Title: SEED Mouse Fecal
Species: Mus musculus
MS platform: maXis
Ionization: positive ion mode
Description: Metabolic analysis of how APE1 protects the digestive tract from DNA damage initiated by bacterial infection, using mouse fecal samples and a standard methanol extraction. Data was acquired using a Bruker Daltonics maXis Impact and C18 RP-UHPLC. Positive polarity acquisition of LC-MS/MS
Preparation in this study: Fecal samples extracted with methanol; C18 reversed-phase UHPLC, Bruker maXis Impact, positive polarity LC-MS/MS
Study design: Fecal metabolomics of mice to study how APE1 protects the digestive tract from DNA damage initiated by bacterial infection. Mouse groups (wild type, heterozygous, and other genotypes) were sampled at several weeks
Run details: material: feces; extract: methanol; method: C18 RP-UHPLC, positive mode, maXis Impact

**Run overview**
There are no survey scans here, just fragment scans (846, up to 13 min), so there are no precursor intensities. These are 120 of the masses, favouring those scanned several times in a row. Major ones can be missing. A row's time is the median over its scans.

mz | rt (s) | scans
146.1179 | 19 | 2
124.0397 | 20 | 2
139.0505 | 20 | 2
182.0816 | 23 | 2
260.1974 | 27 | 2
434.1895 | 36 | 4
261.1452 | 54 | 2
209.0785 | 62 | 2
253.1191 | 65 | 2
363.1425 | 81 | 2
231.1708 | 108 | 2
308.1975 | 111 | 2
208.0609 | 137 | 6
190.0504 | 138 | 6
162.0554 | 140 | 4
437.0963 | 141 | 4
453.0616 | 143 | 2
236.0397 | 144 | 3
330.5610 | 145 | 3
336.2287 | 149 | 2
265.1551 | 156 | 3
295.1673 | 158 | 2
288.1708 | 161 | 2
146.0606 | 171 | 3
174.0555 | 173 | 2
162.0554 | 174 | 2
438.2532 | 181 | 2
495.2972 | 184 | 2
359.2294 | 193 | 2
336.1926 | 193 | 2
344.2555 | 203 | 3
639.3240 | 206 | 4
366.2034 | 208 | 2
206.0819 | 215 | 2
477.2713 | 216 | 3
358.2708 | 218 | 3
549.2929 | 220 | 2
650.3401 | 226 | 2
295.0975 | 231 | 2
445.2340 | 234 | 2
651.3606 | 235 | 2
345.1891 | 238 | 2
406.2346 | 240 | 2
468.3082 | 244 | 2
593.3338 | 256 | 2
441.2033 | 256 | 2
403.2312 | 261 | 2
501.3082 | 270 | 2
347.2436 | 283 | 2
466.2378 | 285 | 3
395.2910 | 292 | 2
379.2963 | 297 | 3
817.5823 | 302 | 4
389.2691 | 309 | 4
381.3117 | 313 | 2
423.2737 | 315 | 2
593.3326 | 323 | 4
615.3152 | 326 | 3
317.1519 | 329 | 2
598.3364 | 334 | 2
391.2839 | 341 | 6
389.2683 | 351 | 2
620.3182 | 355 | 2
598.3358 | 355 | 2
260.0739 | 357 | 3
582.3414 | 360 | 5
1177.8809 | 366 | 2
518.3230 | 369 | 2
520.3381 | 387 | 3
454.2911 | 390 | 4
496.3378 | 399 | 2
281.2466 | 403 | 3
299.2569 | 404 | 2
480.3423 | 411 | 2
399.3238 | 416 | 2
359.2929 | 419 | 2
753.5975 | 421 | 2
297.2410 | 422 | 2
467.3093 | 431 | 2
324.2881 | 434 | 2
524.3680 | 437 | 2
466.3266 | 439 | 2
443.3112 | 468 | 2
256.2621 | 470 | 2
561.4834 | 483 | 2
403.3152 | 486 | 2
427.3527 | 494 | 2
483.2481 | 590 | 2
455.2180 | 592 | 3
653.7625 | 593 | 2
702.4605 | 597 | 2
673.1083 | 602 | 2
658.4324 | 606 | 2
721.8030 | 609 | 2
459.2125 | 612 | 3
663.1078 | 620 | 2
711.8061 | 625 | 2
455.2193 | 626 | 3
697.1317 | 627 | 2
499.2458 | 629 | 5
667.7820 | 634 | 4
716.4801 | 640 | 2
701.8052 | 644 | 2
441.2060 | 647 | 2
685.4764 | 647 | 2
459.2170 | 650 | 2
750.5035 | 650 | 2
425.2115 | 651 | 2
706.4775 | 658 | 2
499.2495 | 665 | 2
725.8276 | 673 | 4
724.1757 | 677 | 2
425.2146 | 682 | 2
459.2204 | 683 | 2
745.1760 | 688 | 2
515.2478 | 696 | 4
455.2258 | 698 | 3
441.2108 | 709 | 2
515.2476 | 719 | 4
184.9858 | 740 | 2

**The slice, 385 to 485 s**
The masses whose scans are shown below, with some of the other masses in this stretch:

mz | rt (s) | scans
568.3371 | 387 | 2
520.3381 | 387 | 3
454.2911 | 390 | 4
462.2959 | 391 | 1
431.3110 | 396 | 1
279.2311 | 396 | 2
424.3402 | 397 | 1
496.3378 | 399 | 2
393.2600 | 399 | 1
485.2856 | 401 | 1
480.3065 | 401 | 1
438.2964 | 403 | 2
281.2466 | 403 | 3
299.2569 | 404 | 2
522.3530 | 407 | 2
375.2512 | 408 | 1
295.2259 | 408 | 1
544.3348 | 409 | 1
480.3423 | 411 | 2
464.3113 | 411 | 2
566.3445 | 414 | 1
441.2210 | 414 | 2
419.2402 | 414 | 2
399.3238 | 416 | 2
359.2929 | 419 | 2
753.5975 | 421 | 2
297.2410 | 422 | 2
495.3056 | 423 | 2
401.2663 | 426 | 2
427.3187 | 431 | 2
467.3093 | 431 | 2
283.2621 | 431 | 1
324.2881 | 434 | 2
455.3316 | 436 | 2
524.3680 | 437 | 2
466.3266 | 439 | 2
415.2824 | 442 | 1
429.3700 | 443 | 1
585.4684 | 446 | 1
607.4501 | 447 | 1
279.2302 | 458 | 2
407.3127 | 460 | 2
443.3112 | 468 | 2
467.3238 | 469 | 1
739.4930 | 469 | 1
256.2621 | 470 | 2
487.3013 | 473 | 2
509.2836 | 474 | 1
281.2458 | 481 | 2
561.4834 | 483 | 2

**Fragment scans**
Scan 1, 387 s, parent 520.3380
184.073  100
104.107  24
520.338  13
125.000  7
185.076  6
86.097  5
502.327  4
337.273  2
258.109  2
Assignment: Lipid: LPC 18:2 (C26H50NO7P, [M+H]+).
Peak formulas, by exact mass: m/z 86.097 C5H12N+; m/z 104.107 C5H14NO+; m/z 125.000 C2H6O4P+; m/z 184.073 C5H15NO4P+; m/z 502.327 C26H49NO6P+ (loss of H2O); m/z 520.338 C26H51NO7P+ (precursor)

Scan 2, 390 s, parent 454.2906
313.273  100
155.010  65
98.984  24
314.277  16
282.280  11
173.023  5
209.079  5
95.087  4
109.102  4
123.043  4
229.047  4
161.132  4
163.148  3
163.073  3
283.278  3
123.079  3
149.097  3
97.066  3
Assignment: Level 3: LPE 16:0 | C21H44NO7P | [M+H]+.
Peak formulas, by exact mass: m/z 95.087 C7H11+; m/z 98.984 H4O4P+; m/z 109.102 C8H13+; m/z 123.043 C7H7O2+; m/z 155.010 C3H8O5P+; m/z 209.079 C11H13O4+; m/z 229.047 C6H14O7P+; m/z 282.280 C18H36NO+; m/z 313.273 C19H37O3+

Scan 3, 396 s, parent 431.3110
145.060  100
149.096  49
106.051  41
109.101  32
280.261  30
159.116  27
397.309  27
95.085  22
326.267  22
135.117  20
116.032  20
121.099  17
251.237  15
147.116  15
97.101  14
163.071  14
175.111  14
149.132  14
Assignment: C22H43N2O6+; most likely C22H42N2O6 as [M+H]+. No structure assigned. Likely class: Carboxylic acids and derivatives.
Peak formulas, by exact mass: m/z 95.085 C7H11+; m/z 97.101 C7H13+; m/z 106.051 C3H8NO3+; m/z 109.101 C8H13+; m/z 121.099 C9H13+; m/z 135.117 C10H15+; m/z 145.060 C5H9N2O3+; m/z 147.116 C11H15+; m/z 149.096 C10H13O+; m/z 149.132 C11H17+; m/z 159.116 C12H15+; m/z 163.071 C5H11N2O4+; m/z 175.111 C12H15O+; m/z 251.237 C17H31O+; m/z 280.261 C18H34NO+; m/z 326.267 C19H36NO3+

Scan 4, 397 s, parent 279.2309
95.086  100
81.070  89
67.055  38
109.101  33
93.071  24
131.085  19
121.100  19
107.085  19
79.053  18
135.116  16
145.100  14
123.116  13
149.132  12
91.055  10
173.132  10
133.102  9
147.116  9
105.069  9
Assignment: Ion formula C18H31O2+; adduct and structure open. Likely class: Fatty Acyls.
Peak formulas, by exact mass: m/z 67.055 C5H7+; m/z 79.053 C6H7+; m/z 81.070 C6H9+; m/z 91.055 C7H7+; m/z 93.071 C7H9+; m/z 95.086 C7H11+; m/z 105.069 C8H9+; m/z 107.085 C8H11+; m/z 109.101 C8H13+; m/z 121.100 C9H13+; m/z 123.116 C9H15+; m/z 131.085 C10H11+; m/z 133.102 C10H13+; m/z 135.116 C10H15+; m/z 145.100 C11H13+; m/z 147.116 C11H15+; m/z 149.132 C11H17+

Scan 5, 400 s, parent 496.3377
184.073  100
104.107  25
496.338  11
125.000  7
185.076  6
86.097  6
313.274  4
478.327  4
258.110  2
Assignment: [M+H]+ of LPC 16:0, C24H50NO7P (rule-based lipid annotation).
Peak formulas, by exact mass: m/z 86.097 C5H12N+; m/z 104.107 C5H14NO+; m/z 125.000 C2H6O4P+; m/z 184.073 C5H15NO4P+; m/z 313.274 C19H37O3+; m/z 496.338 C24H51NO7P+ (precursor)

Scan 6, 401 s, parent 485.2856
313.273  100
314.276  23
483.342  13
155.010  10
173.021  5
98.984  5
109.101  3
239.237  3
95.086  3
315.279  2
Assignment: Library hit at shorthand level: LPG 16:0 | C22H45O9P | [M+H]+. Belongs to lysophosphatidylglycerol.
Peak formulas, by exact mass: m/z 109.101 C8H13+; m/z 155.010 C3H8O5P+; m/z 173.021 C3H10O6P+; m/z 239.237 C16H31O+; m/z 313.273 C19H37O3+

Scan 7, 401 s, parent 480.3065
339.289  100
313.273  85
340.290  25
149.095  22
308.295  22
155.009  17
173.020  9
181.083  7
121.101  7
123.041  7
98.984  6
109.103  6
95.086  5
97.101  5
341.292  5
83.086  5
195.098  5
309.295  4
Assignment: [M+H]+ of LPE 18:1, C23H46NO7P (rule-based lipid annotation).
Peak formulas, by exact mass: m/z 83.086 C6H11+; m/z 95.086 C7H11+; m/z 97.101 C7H13+; m/z 98.984 H4O4P+; m/z 121.101 C9H13+; m/z 149.095 C10H13O+; m/z 155.009 C3H8O5P+; m/z 173.020 C3H10O6P+; m/z 308.295 C20H38NO+; m/z 313.273 C19H37O3+; m/z 339.289 C21H39O3+

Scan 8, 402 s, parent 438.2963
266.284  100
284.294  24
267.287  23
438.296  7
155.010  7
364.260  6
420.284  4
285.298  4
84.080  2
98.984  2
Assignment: Lipid LPE O-16:1 (C21H44NO6P, [M+H]+), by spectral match. Class: ether lysophosphatidylethanolamine.
Peak formulas, by exact mass: m/z 84.080 C5H10N+; m/z 98.984 H4O4P+; m/z 155.010 C3H8O5P+; m/z 266.284 C18H36N+; m/z 284.294 C18H38NO+; m/z 364.260 C18H39NO4P+ (loss of C3H6O2); m/z 420.284 C21H43NO5P+ (loss of H2O); m/z 438.296 C21H45NO6P+ (precursor)

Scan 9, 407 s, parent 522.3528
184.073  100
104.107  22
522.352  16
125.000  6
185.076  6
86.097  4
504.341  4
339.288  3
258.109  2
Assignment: Fragments are those of a lysophosphatidylcholine. Mass fits LPC 18:1, C26H52NO7P, as [M+H]+.
Peak formulas, by exact mass: m/z 86.097 C5H12N+; m/z 104.107 C5H14NO+; m/z 125.000 C2H6O4P+; m/z 184.073 C5H15NO4P+; m/z 504.341 C26H51NO6P+ (loss of H2O); m/z 522.352 C26H53NO7P+ (precursor)

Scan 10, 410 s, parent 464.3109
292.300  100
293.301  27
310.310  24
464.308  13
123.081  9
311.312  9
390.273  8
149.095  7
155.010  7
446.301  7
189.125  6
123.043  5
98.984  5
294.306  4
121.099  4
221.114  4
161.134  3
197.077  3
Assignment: C23H47NO6P+; most likely C23H46NO6P as [M+H]+. No structure assigned. Likely class: Glycerophospholipids.
Ranked candidates for C23H46NO6P [M+H]+: CCCCCC=CCC=CCCCCCCCCNCCOP(=O)(O)OCC(O)CO (in silico) (14%); none of these (86%)
Peak formulas, by exact mass: m/z 98.984 H4O4P+; m/z 123.043 C7H7O2+; m/z 123.081 C8H11O+; m/z 149.095 C10H13O+; m/z 155.010 C3H8O5P+; m/z 189.125 C13H17O+; m/z 292.300 C20H38N+; m/z 310.310 C20H40NO+; m/z 390.273 C20H41NO4P+ (loss of C3H6O2); m/z 446.301 C23H45NO5P+ (loss of H2O)

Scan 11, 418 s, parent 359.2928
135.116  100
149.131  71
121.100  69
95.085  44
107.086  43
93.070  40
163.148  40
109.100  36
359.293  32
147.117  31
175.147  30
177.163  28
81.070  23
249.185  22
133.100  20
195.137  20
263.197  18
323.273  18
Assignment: Ion formula C24H39O2+; adduct and structure open. Likely class: Steroids and steroid derivatives.
Peak formulas, by exact mass: m/z 81.070 C6H9+; m/z 93.070 C7H9+; m/z 95.085 C7H11+; m/z 107.086 C8H11+; m/z 109.100 C8H13+; m/z 121.100 C9H13+; m/z 133.100 C10H13+; m/z 135.116 C10H15+; m/z 147.117 C11H15+; m/z 149.131 C11H17+; m/z 163.148 C12H19+; m/z 175.147 C13H19+; m/z 177.163 C13H21+; m/z 195.137 C12H19O2+; m/z 249.185 C16H25O2+; m/z 323.273 C24H35+ (loss of 2 H2O); m/z 359.293 C24H39O2+ (precursor)

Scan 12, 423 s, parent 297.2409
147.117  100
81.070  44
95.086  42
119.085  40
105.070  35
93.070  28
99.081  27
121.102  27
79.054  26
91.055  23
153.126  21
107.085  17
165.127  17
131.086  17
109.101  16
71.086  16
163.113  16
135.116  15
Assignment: Ion formula C18H33O3+; adduct and structure open.
Peak formulas, by exact mass: m/z 71.086 C5H11+; m/z 79.054 C6H7+; m/z 81.070 C6H9+; m/z 91.055 C7H7+; m/z 93.070 C7H9+; m/z 95.086 C7H11+; m/z 99.081 C6H11O+; m/z 105.070 C8H9+; m/z 107.085 C8H11+; m/z 109.101 C8H13+; m/z 119.085 C9H11+; m/z 121.102 C9H13+; m/z 131.086 C10H11+; m/z 135.116 C10H15+; m/z 147.117 C11H15+; m/z 153.126 C10H17O+; m/z 163.113 C11H15O+; m/z 165.127 C11H17O+

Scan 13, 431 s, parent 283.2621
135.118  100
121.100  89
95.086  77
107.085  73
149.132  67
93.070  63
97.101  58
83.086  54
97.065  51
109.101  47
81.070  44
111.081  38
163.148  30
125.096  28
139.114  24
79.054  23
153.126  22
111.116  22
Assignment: C18H35O2+; most likely C18H34O2 as [M+H]+. No structure assigned. Likely class: Fatty Acyls.
Peak formulas, by exact mass: m/z 79.054 C6H7+; m/z 81.070 C6H9+; m/z 83.086 C6H11+; m/z 93.070 C7H9+; m/z 95.086 C7H11+; m/z 97.065 C6H9O+; m/z 97.101 C7H13+; m/z 107.085 C8H11+; m/z 109.101 C8H13+; m/z 111.081 C7H11O+; m/z 111.116 C8H15+; m/z 121.100 C9H13+; m/z 125.096 C8H13O+; m/z 135.118 C10H15+; m/z 149.132 C11H17+; m/z 153.126 C10H17O+

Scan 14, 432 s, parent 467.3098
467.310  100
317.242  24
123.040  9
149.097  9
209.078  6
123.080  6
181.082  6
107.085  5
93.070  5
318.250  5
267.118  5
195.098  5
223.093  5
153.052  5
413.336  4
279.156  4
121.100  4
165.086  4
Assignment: Best ion formula, uncertain: C28H44NaO4+. This ion alone may not settle the call.
Peak formulas, by exact mass: m/z 93.070 C7H9+; m/z 123.040 C5H8NaO2+; m/z 123.080 C8H11O+; m/z 149.097 C10H13O+; m/z 153.052 C6H10NaO3+; m/z 181.082 C8H14NaO3+; m/z 195.098 C9H16NaO3+; m/z 209.078 C9H14NaO4+; m/z 223.093 C10H16NaO4+; m/z 317.242 C19H34NaO2+; m/z 467.310 C28H44NaO4+ (precursor)

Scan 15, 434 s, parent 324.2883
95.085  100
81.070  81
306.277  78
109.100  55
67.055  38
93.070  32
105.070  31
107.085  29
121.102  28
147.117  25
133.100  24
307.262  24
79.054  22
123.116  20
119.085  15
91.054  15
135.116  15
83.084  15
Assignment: Ion formula C20H38NO2+; adduct and structure open.
Peak formulas, by exact mass: m/z 67.055 C5H7+; m/z 79.054 C6H7+; m/z 81.070 C6H9+; m/z 83.084 C6H11+; m/z 91.054 C7H7+; m/z 93.070 C7H9+; m/z 95.085 C7H11+; m/z 105.070 C8H9+; m/z 107.085 C8H11+; m/z 109.100 C8H13+; m/z 119.085 C9H11+; m/z 121.102 C9H13+; m/z 123.116 C9H15+; m/z 133.100 C10H13+; m/z 135.116 C10H15+; m/z 147.117 C11H15+; m/z 306.277 C20H36NO+ (loss of H2O); m/z 307.262 C20H35O2+ (loss of NH3)

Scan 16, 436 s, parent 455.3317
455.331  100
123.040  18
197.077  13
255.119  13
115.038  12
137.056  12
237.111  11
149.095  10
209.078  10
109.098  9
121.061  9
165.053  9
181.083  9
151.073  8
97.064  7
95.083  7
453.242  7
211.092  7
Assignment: Best ion formula, uncertain: C24H48NaO6+. This scan alone may not settle the call.
Peak formulas, by exact mass: m/z 97.064 C6H9O+; m/z 121.061 C6H10NaO+; m/z 123.040 C5H8NaO2+; m/z 137.056 C6H10NaO2+; m/z 151.073 C7H12NaO2+; m/z 181.083 C8H14NaO3+; m/z 197.077 C8H14NaO4+; m/z 211.092 C9H16NaO4+; m/z 255.119 C11H20NaO5+; m/z 455.331 C24H48NaO6+ (precursor)

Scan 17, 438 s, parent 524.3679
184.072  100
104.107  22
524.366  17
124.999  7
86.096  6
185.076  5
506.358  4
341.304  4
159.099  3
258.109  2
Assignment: Level 3: LPC 18:0 | C26H54NO7P | [M+H]+. Branching and the place of the chain on the backbone are not determined.
Peak formulas, by exact mass: m/z 86.096 C5H12N+; m/z 104.107 C5H14NO+; m/z 124.999 C2H6O4P+; m/z 184.072 C5H15NO4P+; m/z 524.366 C26H55NO7P+ (precursor)

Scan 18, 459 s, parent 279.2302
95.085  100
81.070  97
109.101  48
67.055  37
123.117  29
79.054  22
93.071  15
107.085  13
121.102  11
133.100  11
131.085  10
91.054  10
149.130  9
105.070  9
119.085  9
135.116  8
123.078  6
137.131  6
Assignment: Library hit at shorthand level: FA 18:3 | C18H30O2 | [M+H]+. Belongs to fatty acid.
Peak formulas, by exact mass: m/z 67.055 C5H7+; m/z 79.054 C6H7+; m/z 81.070 C6H9+; m/z 91.054 C7H7+; m/z 93.071 C7H9+; m/z 95.085 C7H11+; m/z 105.070 C8H9+; m/z 107.085 C8H11+; m/z 109.101 C8H13+; m/z 119.085 C9H11+; m/z 121.102 C9H13+; m/z 123.117 C9H15+; m/z 131.085 C10H11+; m/z 133.100 C10H13+; m/z 135.116 C10H15+; m/z 137.131 C10H17+

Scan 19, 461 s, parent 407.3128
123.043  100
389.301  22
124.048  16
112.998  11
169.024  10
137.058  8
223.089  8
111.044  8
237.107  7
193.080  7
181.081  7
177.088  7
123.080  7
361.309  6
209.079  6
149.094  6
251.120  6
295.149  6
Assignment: Ion formula C25H43O4+; adduct and structure open. This scan alone may not settle the call.
Peak formulas, by exact mass: m/z 111.044 C6H7O2+; m/z 123.043 C7H7O2+; m/z 123.080 C8H11O+; m/z 137.058 C8H9O2+; m/z 149.094 C10H13O+; m/z 209.079 C11H13O4+; m/z 361.309 C24H41O2+ (loss of CH2O2); m/z 389.301 C25H41O3+ (loss of H2O)

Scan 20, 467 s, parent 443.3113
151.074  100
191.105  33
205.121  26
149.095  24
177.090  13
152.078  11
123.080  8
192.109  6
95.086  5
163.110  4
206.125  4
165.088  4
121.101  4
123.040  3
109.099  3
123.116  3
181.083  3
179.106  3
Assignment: Tentatively CC(=CCCC1(C)CCc2c(C)c(O)cc(C)c2O1)CCC=C(C)CCCC(C)C(=O)O or a related isomer (C28H42O4, [M+H]+). Likely class: Prenol lipids.
Ranked candidates for C28H42O4 [M+H]+: CC(=CCCC1(C)CCc2c(C)c(O)cc(C)c2O1)CCC=C(C)CCCC(C)C(=O)O (8%); COc1cc(C)c2c(c1)CCC(C)(CCC=C(C)CCC=C(C)CCCC(C)C(=O)O)O2 (8%); CC(=CCCC1(C)CCc2cc(O)c(C)c(C)c2O1)CCC=C(C)CCCC(C)C(=O)O (in silico) (7%); COC(=O)C(C)CCCC(C)=CCCC(C)=CCCC1(C)CCc2cc(O)cc(C)c2O1 (4%); none of these (73%)
Peak formulas, by exact mass: m/z 95.086 C7H11+; m/z 123.080 C8H11O+; m/z 149.095 C10H13O+; m/z 151.074 C9H11O2+; m/z 163.110 C11H15O+; m/z 177.090 C11H13O2+; m/z 191.105 C12H15O2+; m/z 205.121 C13H17O2+

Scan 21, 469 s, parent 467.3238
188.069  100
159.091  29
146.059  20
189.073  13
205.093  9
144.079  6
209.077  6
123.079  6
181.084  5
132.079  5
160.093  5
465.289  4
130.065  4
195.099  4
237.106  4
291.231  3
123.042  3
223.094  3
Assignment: C29H42N2O3, [M+H]+: FA 18:2 amide of tryptophan or an isomer (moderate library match). (N-acyl amide).
Peak formulas, by exact mass: m/z 130.065 C9H8N+; m/z 132.079 C9H10N+; m/z 146.059 C9H8NO+; m/z 159.091 C10H11N2+; m/z 188.069 C11H10NO2+

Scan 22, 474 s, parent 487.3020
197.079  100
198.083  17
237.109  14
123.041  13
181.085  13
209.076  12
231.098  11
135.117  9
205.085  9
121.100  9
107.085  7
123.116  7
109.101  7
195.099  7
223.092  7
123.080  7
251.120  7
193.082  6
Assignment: Best ion formula, uncertain: C29H43O6+.
Peak formulas, by exact mass: m/z 107.085 C8H11+; m/z 109.101 C8H13+; m/z 121.100 C9H13+; m/z 123.080 C8H11O+; m/z 123.116 C9H15+; m/z 135.117 C10H15+; m/z 181.085 C10H13O3+; m/z 197.079 C10H13O4+; m/z 205.085 C12H13O3+

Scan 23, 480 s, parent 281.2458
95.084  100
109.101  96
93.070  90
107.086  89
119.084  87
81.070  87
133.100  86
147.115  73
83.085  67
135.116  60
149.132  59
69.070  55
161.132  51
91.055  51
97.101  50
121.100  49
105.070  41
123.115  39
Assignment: Best ion formula, uncertain: C18H33O2+. This scan alone may not settle the call.
Peak formulas, by exact mass: m/z 69.070 C5H9+; m/z 81.070 C6H9+; m/z 83.085 C6H11+; m/z 91.055 C7H7+; m/z 93.070 C7H9+; m/z 95.084 C7H11+; m/z 97.101 C7H13+; m/z 105.070 C8H9+; m/z 107.086 C8H11+; m/z 109.101 C8H13+; m/z 119.084 C9H11+; m/z 121.100 C9H13+; m/z 123.115 C9H15+; m/z 133.100 C10H13+; m/z 135.116 C10H15+; m/z 147.115 C11H15+; m/z 149.132 C11H17+

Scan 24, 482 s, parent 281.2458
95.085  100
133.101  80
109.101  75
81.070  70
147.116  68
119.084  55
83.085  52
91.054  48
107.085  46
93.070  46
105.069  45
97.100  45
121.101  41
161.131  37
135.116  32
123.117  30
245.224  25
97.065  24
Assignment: Best ion formula, uncertain: C18H33O2+. This scan alone may not settle the call.
Peak formulas, by exact mass: m/z 81.070 C6H9+; m/z 83.085 C6H11+; m/z 91.054 C7H7+; m/z 93.070 C7H9+; m/z 95.085 C7H11+; m/z 97.065 C6H9O+; m/z 97.100 C7H13+; m/z 105.069 C8H9+; m/z 107.085 C8H11+; m/z 109.101 C8H13+; m/z 119.084 C9H11+; m/z 121.101 C9H13+; m/z 123.117 C9H15+; m/z 133.101 C10H13+; m/z 135.116 C10H15+; m/z 147.116 C11H15+; m/z 245.224 C18H29+ (loss of 2 H2O)

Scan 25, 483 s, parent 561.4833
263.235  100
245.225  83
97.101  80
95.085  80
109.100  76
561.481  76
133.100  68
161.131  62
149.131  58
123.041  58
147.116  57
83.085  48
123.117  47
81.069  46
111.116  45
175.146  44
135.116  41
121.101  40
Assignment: Ion formula C36H65O4+; adduct and structure open. Likely class: Fatty Acyls.
Peak formulas, by exact mass: m/z 81.069 C6H9+; m/z 83.085 C6H11+; m/z 95.085 C7H11+; m/z 97.101 C7H13+; m/z 109.100 C8H13+; m/z 111.116 C8H15+; m/z 121.101 C9H13+; m/z 123.117 C9H15+; m/z 133.100 C10H13+; m/z 135.116 C10H15+; m/z 147.116 C11H15+; m/z 149.131 C11H17+; m/z 161.131 C12H17+; m/z 175.146 C13H19+; m/z 245.225 C18H29+; m/z 263.235 C18H31O+

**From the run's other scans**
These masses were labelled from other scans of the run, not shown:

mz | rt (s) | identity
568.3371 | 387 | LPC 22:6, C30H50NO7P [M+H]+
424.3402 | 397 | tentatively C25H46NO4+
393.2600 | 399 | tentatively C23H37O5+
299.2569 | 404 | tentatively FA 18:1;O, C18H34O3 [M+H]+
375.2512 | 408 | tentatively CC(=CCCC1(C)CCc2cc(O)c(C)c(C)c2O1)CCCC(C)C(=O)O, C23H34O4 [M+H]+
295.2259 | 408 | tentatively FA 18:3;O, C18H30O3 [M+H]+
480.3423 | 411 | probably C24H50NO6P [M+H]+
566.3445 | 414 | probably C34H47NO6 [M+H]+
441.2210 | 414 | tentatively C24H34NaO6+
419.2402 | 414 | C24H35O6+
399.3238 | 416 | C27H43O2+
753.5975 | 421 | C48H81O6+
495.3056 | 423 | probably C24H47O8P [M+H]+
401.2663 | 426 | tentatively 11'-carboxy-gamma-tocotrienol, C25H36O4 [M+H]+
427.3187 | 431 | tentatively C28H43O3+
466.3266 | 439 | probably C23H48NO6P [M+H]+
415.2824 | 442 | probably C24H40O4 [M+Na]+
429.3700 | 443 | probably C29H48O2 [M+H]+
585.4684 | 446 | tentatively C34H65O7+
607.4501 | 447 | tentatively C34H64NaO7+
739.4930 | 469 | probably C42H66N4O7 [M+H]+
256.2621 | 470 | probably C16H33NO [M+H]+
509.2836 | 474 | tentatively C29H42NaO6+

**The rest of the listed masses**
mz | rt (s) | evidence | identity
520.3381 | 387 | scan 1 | LPC 18:2, C26H50NO7P [M+H]+
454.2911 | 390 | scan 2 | LPE 16:0, C21H44NO7P [M+H]+
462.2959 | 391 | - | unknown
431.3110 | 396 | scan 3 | probably C22H42N2O6 [M+H]+
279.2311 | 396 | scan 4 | C18H31O2+
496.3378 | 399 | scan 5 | LPC 16:0, C24H50NO7P [M+H]+
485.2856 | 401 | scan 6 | putatively LPG 16:0, C22H45O9P [M+H]+
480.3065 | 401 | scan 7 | LPE 18:1, C23H46NO7P [M+H]+
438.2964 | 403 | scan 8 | putatively LPE O-16:1, C21H44NO6P [M+H]+
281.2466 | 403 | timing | probably [M+H-H2O]+ of the molecule that gives 299.2569 (tentatively FA 18:1;O)
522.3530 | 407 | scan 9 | LPC 18:1, C26H52NO7P [M+H]+
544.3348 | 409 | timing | probably [M+Na]+ of the molecule that gives 522.3530 (LPC 18:1)
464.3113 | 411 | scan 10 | probably C23H46NO6P [M+H]+
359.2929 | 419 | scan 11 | C24H39O2+
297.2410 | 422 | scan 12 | C18H33O3+
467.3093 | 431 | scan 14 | tentatively C28H44NaO4+
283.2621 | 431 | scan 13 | probably C18H34O2 [M+H]+
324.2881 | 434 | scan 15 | C20H38NO2+
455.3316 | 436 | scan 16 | tentatively C24H48NaO6+
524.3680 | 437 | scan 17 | LPC 18:0, C26H54NO7P [M+H]+
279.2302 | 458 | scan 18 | putatively FA 18:3, C18H30O2 [M+H]+
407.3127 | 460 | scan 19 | probably C25H43O4+
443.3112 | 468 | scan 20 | tentatively CC(=CCCC1(C)CCc2c(C)c(O)cc(C)c2O1)CCC=C(C)CCCC(C)C(=O)O or an isomer, C28H42O4 [M+H]+
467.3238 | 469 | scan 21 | tentatively FA 18:2 amide of tryptophan or an isomer, C29H42N2O3 [M+H]+
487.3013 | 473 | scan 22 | tentatively C29H43O6+
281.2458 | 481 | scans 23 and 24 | tentatively C18H33O2+
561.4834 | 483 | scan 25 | C36H65O4+

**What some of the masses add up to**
- At 404 s, 2 masses probably come from one molecule, tentatively FA 18:1;O (C18H34O3): 299.2569 [M+H]+ and 281.2466 [M+H-H2O]+.
- At 407 s, 2 masses probably come from one molecule, LPC 18:1 (C26H52NO7P): 522.3530 [M+H]+ and 544.3348 [M+Na]+.